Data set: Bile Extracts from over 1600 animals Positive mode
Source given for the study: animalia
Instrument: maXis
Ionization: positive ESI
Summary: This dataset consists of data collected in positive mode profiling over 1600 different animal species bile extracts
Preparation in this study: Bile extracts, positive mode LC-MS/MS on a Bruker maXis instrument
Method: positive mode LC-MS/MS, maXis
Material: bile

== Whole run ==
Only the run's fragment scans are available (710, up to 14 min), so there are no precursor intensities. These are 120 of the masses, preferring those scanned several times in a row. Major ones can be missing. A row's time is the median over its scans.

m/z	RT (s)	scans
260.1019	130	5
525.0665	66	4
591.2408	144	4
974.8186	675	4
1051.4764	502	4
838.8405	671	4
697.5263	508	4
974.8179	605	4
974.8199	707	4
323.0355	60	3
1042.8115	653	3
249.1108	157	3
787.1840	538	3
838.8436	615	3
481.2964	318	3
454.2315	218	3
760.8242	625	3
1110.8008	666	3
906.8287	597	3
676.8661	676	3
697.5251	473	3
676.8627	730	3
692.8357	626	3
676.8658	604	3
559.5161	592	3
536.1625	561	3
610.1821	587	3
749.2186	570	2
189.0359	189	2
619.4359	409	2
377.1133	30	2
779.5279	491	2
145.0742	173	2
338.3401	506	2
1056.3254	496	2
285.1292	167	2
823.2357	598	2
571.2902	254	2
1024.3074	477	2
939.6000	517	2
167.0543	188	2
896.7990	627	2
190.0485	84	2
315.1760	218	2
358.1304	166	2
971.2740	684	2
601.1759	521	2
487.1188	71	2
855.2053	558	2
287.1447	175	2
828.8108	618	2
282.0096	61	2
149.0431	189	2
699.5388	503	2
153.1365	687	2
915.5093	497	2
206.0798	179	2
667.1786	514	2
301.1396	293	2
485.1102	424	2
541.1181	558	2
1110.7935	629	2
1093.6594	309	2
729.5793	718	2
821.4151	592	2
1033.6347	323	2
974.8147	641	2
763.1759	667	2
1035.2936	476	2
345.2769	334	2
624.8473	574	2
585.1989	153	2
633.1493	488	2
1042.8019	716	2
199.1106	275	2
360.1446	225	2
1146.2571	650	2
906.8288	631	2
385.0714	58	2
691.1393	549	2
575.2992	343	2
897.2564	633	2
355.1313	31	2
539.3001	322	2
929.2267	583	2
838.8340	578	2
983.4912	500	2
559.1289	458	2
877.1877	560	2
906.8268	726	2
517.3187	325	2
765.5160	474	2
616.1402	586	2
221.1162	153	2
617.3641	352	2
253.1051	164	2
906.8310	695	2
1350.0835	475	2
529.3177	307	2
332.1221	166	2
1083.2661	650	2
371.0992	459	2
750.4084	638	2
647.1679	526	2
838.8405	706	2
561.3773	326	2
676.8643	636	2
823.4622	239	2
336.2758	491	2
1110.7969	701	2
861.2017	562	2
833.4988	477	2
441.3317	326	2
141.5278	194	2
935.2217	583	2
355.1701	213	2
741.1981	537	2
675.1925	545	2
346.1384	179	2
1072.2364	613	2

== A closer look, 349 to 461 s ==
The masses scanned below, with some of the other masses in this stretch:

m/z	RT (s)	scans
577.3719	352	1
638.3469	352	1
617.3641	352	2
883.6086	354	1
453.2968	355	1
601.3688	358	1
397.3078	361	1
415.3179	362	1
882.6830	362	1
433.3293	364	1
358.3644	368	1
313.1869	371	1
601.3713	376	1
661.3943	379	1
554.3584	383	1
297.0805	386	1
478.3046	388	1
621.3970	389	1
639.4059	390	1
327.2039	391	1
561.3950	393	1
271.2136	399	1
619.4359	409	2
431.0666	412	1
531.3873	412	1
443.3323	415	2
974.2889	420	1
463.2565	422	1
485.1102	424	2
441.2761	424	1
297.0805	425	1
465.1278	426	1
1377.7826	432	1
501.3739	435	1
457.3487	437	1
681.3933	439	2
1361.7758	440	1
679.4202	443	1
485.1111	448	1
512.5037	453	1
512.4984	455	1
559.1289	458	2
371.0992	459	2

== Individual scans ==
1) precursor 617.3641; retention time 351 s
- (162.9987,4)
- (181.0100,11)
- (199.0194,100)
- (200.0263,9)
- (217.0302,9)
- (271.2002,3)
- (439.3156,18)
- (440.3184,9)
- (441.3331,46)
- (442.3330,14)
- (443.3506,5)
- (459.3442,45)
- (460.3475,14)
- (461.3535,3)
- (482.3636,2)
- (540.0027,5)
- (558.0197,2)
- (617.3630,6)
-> Ion C33H54NaO9+, likely [M+Na]+ of C33H54O9; structure open. Estimated probability 0.84. Class: Steroids and steroid derivatives.
Peak assignments:
181.0100 C6H6NaO5+
439.3156 C27H44NaO3+
441.3331 C27H46NaO3+
617.3630 C33H54NaO9+ precursor

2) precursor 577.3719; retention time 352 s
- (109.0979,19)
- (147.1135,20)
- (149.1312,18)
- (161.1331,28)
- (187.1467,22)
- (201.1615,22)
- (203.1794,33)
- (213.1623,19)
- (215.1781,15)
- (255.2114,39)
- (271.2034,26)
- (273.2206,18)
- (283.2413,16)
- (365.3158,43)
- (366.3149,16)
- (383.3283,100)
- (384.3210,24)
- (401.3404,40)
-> Tentative composition C33H53O8+. Estimated probability 0.88. Class: Steroids and steroid derivatives.
Peak assignments:
149.1312 C11H17+
161.1331 C12H17+
187.1467 C14H19+
201.1615 C15H21+
203.1794 C15H23+
213.1623 C16H21+
215.1781 C16H23+
255.2114 C19H27+
271.2034 C19H27O+
273.2206 C19H29O+
283.2413 C21H31+
383.3283 C27H43O+
401.3404 C27H45O2+
Ranked candidates for C33H52O8 [M+H]+:
calcidiol 3-O-(beta-glucuronide), C=C1CCC(OC2OC(C(=O)O)C(O)C(O)C2O)CC1=CC=C1CCCC2(C)C1CCC2C(C)CCCC(C)(C)O, p=0.14
calcidiol 25-O-(beta-glucuronide), C=C1CCC(O)CC1=CC=C1CCCC2(C)C1CCC2C(C)CCCC(C)(C)OC1OC(C(=O)O)C(O)C(O)C1O, p=0.07
none of these, p=0.79

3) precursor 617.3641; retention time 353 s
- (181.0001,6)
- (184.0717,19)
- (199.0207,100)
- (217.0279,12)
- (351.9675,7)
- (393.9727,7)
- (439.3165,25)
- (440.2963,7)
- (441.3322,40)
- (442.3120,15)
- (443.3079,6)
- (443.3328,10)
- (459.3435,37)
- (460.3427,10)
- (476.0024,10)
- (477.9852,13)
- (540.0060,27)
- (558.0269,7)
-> Ion C33H54NaO9+, likely [M+Na]+ of C33H54O9; structure open. Estimated probability 0.81. Class: Steroids and steroid derivatives. A better scan would help confirm this.
Peak assignments:
199.0207 C6H8NaO6+
441.3322 C27H46NaO3+

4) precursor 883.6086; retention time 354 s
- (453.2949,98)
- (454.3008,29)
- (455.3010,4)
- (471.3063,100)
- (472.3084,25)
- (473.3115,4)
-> Tentatively CC(CCCC(C)C1CCC2C3C(O)CC4=CC(=O)CCC4(C)C3CCC12C)C(=O)O (C27H42O4, [2M+Na]+). This ion alone may not settle the call. Estimated probability 0.61.

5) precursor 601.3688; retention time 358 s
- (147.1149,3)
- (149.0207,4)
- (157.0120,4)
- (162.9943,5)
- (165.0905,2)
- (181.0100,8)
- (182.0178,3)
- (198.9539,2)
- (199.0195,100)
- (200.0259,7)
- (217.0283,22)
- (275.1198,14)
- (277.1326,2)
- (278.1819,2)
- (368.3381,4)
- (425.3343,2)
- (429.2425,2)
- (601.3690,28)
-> Tentative composition C33H54NaO8+. Estimated probability 0.57.
Peak assignments:
149.0207 C6H6NaO3+
181.0100 C6H6NaO5+
199.0195 C6H8NaO6+
601.3690 C33H54NaO8+ precursor

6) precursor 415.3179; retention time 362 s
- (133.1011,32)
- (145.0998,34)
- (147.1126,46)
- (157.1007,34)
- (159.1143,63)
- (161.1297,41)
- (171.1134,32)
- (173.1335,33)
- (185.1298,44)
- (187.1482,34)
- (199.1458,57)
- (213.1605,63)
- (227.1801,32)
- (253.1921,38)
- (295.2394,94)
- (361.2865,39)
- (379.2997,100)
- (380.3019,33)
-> Ion formula C27H43O3+; adduct and structure open. A better scan would help confirm this. Much of the strong signal is not assigned to this ion.

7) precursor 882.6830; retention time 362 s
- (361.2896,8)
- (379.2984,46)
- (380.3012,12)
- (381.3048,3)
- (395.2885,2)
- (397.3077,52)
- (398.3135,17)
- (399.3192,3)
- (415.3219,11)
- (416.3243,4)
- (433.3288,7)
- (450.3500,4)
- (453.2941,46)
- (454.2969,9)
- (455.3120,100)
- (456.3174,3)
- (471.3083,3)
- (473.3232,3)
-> Ion C54H92NO8+, likely [2M+NH4]+ of C27H44O4; structure open. Estimated probability 0.83. Class: Steroids and steroid derivatives. This ion alone may not settle the call.
Peak assignments:
361.2896 C27H37+
379.2984 C27H39O+
397.3077 C27H41O2+
415.3219 C27H43O3+
433.3288 C27H45O4+
455.3120 C29H43O4+

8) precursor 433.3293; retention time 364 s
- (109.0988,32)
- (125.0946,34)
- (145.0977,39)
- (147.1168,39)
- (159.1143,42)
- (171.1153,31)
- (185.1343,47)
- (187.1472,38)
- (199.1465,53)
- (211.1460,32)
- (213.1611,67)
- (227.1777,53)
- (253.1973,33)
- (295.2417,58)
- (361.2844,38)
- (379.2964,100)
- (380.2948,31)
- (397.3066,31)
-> Elutes with scan 7, and together they fit one molecule, C27H44O4, as [2M+NH4]+ there and [M+H]+ here. So this ion is probably C27H45O4+.

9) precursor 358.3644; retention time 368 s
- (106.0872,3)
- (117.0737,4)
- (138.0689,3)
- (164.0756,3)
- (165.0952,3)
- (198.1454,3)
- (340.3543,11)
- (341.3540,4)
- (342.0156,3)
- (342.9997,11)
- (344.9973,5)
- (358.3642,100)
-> Ion formula C22H48NO2+; adduct and structure open. A better scan would help confirm this.

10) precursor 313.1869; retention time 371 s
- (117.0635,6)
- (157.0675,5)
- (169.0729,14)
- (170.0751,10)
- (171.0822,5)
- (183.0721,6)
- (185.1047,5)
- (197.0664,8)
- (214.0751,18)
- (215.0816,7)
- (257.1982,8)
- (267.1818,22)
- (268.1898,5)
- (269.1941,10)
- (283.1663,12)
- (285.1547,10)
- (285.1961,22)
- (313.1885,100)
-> Losses from the precursor: C2H4 to 285.1547, CH2O2 to 267.1818. Formula: undetermined. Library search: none.

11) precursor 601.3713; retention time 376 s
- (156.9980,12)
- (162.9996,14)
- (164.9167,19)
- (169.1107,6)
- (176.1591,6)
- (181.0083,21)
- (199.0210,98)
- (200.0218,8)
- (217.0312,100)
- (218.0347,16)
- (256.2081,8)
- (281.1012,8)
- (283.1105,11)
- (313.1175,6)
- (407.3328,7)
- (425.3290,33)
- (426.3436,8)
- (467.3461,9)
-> Ion C33H54NaO8+, likely [M+Na]+ of C33H54O8; structure open. A better scan would help confirm this. Estimated probability 0.70.
Peak assignments:
162.9996 C6H4NaO4+
199.0210 C6H8NaO6+
217.0312 C6H10NaO7+
425.3290 C25H45O5+
467.3461 C29H48NaO3+

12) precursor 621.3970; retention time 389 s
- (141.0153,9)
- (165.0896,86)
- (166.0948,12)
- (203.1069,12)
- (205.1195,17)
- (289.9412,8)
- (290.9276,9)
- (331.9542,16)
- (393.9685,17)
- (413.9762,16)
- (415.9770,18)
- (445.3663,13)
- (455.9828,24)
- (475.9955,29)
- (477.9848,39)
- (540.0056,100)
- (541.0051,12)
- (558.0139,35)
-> Tentative composition C35H57O9+. A better scan would help confirm this. Much of the strong signal is not assigned to this ion.

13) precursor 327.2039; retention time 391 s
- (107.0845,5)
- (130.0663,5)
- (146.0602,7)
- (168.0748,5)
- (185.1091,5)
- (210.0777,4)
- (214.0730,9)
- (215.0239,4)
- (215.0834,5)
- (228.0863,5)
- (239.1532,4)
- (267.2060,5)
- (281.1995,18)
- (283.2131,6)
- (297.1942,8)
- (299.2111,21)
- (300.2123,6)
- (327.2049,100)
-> Losses from the precursor: CO to 299.2111, CH2O to 297.1942, CO2 to 283.2131, CH2O2 to 281.1995. Formula: undetermined. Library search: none.

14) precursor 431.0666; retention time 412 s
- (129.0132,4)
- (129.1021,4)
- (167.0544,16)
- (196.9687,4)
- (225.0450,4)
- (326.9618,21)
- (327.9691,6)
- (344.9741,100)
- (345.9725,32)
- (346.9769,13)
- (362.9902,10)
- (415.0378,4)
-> Reads as inorganic or metal-containing ion. Estimated probability 0.80.

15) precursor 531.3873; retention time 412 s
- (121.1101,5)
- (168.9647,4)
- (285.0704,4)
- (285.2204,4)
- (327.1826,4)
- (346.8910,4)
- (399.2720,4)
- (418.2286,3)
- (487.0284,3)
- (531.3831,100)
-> Tentative composition C27H56NaO8+. This ion alone may not settle the call.

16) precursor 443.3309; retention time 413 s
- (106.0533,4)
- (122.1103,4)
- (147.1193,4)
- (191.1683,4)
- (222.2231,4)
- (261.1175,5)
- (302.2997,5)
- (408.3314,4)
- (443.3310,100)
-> Tentative composition C29H45O3+. The selected precursor is its M+2 isotope peak.

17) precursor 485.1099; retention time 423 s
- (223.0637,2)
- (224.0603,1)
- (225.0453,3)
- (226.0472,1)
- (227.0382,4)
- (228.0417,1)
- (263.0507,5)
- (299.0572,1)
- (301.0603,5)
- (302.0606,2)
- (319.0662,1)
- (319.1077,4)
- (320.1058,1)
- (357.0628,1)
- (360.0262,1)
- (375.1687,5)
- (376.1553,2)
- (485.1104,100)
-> Tentative composition C23H21F3N2NaO3S+. This ion alone may not settle the call. Estimated probability 0.85.

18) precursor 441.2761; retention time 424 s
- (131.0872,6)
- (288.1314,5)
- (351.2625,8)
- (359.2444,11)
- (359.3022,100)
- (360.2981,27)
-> Ranked ion formulas (unconfirmed): C23H41N2O4S+ 0.13. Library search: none.

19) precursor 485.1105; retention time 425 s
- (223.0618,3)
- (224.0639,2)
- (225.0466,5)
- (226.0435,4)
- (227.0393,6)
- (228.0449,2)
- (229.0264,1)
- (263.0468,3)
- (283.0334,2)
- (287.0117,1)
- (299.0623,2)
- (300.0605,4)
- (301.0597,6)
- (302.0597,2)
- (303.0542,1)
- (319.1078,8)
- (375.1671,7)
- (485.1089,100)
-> Reads as siloxane background ion. Estimated probability 0.70.

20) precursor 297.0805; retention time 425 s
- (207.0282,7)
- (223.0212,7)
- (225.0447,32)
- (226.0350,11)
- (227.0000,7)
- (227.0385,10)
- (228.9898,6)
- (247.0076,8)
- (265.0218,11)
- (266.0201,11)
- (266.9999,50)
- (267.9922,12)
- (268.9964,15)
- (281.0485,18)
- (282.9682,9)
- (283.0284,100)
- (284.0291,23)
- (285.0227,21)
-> Reads as siloxane background ion. Estimated probability 0.76.

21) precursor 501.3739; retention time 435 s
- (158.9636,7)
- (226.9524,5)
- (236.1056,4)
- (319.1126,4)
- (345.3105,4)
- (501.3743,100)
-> Tentative composition C32H51O4+. The selected precursor is its M+2 isotope peak.

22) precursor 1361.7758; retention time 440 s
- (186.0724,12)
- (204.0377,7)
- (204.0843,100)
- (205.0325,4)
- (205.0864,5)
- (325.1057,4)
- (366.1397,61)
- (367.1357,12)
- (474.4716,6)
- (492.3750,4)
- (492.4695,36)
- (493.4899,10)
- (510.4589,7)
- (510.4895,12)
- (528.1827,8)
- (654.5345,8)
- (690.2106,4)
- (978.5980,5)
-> Tentative composition C64H117N2O28+. Estimated probability 0.64.
Peak assignments:
204.0843 C8H14NO5+
205.0325 C7H9O7+
366.1397 C14H24NO10+
510.4895 C32H64NO3+
978.5980 C49H88NO18+
Ranked candidates for C64H116N2O28 [M+H]+:
NOR1 d18:0/14:1, CCCCC=CCCCCCCCC(=O)NC(COC1OC(CO)C(OC2OC(CO)C(OC3OC(CO)C(O)C(OC4OC(CO)C(OC5OC(CO)C(O)C(O)C5O)C(O)C4NC(C)=O)C3O)C(O)C2O)C(O)C1O)C(O)CCCCCCCCCCCCCCC, p=0.07
NOR1 d18:1/14:0, CCCCCCCCCCCCCC=CC(O)C(COC1OC(CO)C(OC2OC(CO)C(OC3OC(CO)C(O)C(OC4OC(CO)C(OC5OC(CO)C(O)C(O)C5O)C(O)C4NC(C)=O)C3O)C(O)C2O)C(O)C1O)NC(=O)CCCCCCCCCCCCC, p=0.06
GalNAcGalGb3Cer d18:0/14:1, CCCCC=CCCCCCCCC(=O)NC(COC1OC(CO)C(OC2OC(CO)C(OC3OC(CO)C(O)C(OC4OC(CO)C(O)C(OC5OC(CO)C(O)C(O)C5NC(C)=O)C4O)C3O)C(O)C2O)C(O)C1O)C(O)CCCCCCCCCCCCCCC, p=0.03
none of these, p=0.84

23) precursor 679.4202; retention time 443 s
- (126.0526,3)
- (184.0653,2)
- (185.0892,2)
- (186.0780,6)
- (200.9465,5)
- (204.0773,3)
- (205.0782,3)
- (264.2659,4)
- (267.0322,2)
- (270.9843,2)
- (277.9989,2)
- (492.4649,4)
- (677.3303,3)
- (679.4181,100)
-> Tentative composition C39H60NaO8+. A better scan would help confirm this.

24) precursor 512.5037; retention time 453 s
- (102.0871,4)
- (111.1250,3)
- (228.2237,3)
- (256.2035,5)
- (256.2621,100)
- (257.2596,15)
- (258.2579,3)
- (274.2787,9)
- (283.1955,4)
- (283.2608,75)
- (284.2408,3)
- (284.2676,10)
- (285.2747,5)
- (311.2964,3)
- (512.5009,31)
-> Ion formula C32H66NO3+; adduct and structure open. A better scan would help confirm this. Estimated probability 0.96.
Peak assignments:
256.2621 C16H34NO+
283.2608 C18H35O2+
512.5009 C32H66NO3+ precursor

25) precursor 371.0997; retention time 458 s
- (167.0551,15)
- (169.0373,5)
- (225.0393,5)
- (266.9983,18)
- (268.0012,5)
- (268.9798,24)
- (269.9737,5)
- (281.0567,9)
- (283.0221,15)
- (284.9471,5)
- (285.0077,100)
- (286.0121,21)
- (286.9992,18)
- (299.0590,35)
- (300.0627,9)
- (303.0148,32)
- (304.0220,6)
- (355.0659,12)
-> Reads as siloxane background ion. Estimated probability 0.95.

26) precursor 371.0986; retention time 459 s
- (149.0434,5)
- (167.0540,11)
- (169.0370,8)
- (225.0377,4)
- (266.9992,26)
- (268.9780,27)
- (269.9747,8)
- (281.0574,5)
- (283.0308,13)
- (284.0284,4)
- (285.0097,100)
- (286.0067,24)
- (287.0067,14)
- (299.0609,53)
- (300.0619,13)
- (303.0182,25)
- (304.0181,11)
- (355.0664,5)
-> Reads as siloxane background ion. Estimated probability 0.95.

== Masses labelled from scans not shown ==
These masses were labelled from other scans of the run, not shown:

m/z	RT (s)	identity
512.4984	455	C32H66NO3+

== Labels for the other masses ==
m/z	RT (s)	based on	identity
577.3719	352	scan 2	tentatively C33H53O8+
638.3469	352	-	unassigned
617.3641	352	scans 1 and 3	probably C33H54O9 [M+Na]+
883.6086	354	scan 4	tentatively CC(CCCC(C)C1CCC2C3C(O)CC4=CC(=O)CCC4(C)C3CCC12C)C(=O)O, C27H42O4 [2M+Na]+
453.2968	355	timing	probably [M+Na]+ of the molecule that gives 883.6086 (C27H42O4)
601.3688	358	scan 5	tentatively C33H54NaO8+
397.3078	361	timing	probably [M+H-2H2O]+ of the molecule that gives 882.6830 (C27H44O4)
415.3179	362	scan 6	probably C27H43O3+ (the spectrum may be mixed)
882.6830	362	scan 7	probably C27H44O4 [2M+NH4]+
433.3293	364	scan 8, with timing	probably [M+H]+ of the molecule that gives 882.6830 (C27H44O4)
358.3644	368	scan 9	probably C22H48NO2+
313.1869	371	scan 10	unassigned
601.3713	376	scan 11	probably C33H54O8 [M+Na]+
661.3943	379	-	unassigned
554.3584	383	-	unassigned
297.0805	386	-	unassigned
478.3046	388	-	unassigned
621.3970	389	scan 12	tentatively C35H57O9+ (the spectrum may be mixed)
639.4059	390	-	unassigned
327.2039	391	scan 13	unassigned
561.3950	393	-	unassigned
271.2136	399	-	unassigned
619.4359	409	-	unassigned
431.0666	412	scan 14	probably an inorganic or metal-containing ion
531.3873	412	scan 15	tentatively C27H56NaO8+
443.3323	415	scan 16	perhaps an isotope peak of C29H45O3+
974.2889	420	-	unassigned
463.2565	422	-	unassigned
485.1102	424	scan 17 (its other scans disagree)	tentatively C23H21F3N2NaO3S+
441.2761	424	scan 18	unassigned
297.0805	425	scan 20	probably a siloxane background ion
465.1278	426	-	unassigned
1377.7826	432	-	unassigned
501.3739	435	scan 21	perhaps an isotope peak of C32H51O4+
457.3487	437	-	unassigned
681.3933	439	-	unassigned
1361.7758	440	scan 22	tentatively C64H117N2O28+
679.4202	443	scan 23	tentatively C39H60NaO8+
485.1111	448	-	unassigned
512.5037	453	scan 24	probably C32H66NO3+
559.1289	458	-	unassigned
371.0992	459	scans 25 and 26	probably a siloxane background ion

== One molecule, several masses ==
- At 354 s, 2 masses probably come from one molecule, tentatively CC(CCCC(C)C1CCC2C3C(O)CC4=CC(=O)CCC4(C)C3CCC12C)C(=O)O (C27H42O4): 883.6086 [2M+Na]+ and 453.2968 [M+Na]+.
- At 362 s, 3 masses probably come from one molecule, C27H44O4: 882.6830 [2M+NH4]+, 433.3293 [M+H]+ and 397.3078 [M+H-2H2O]+.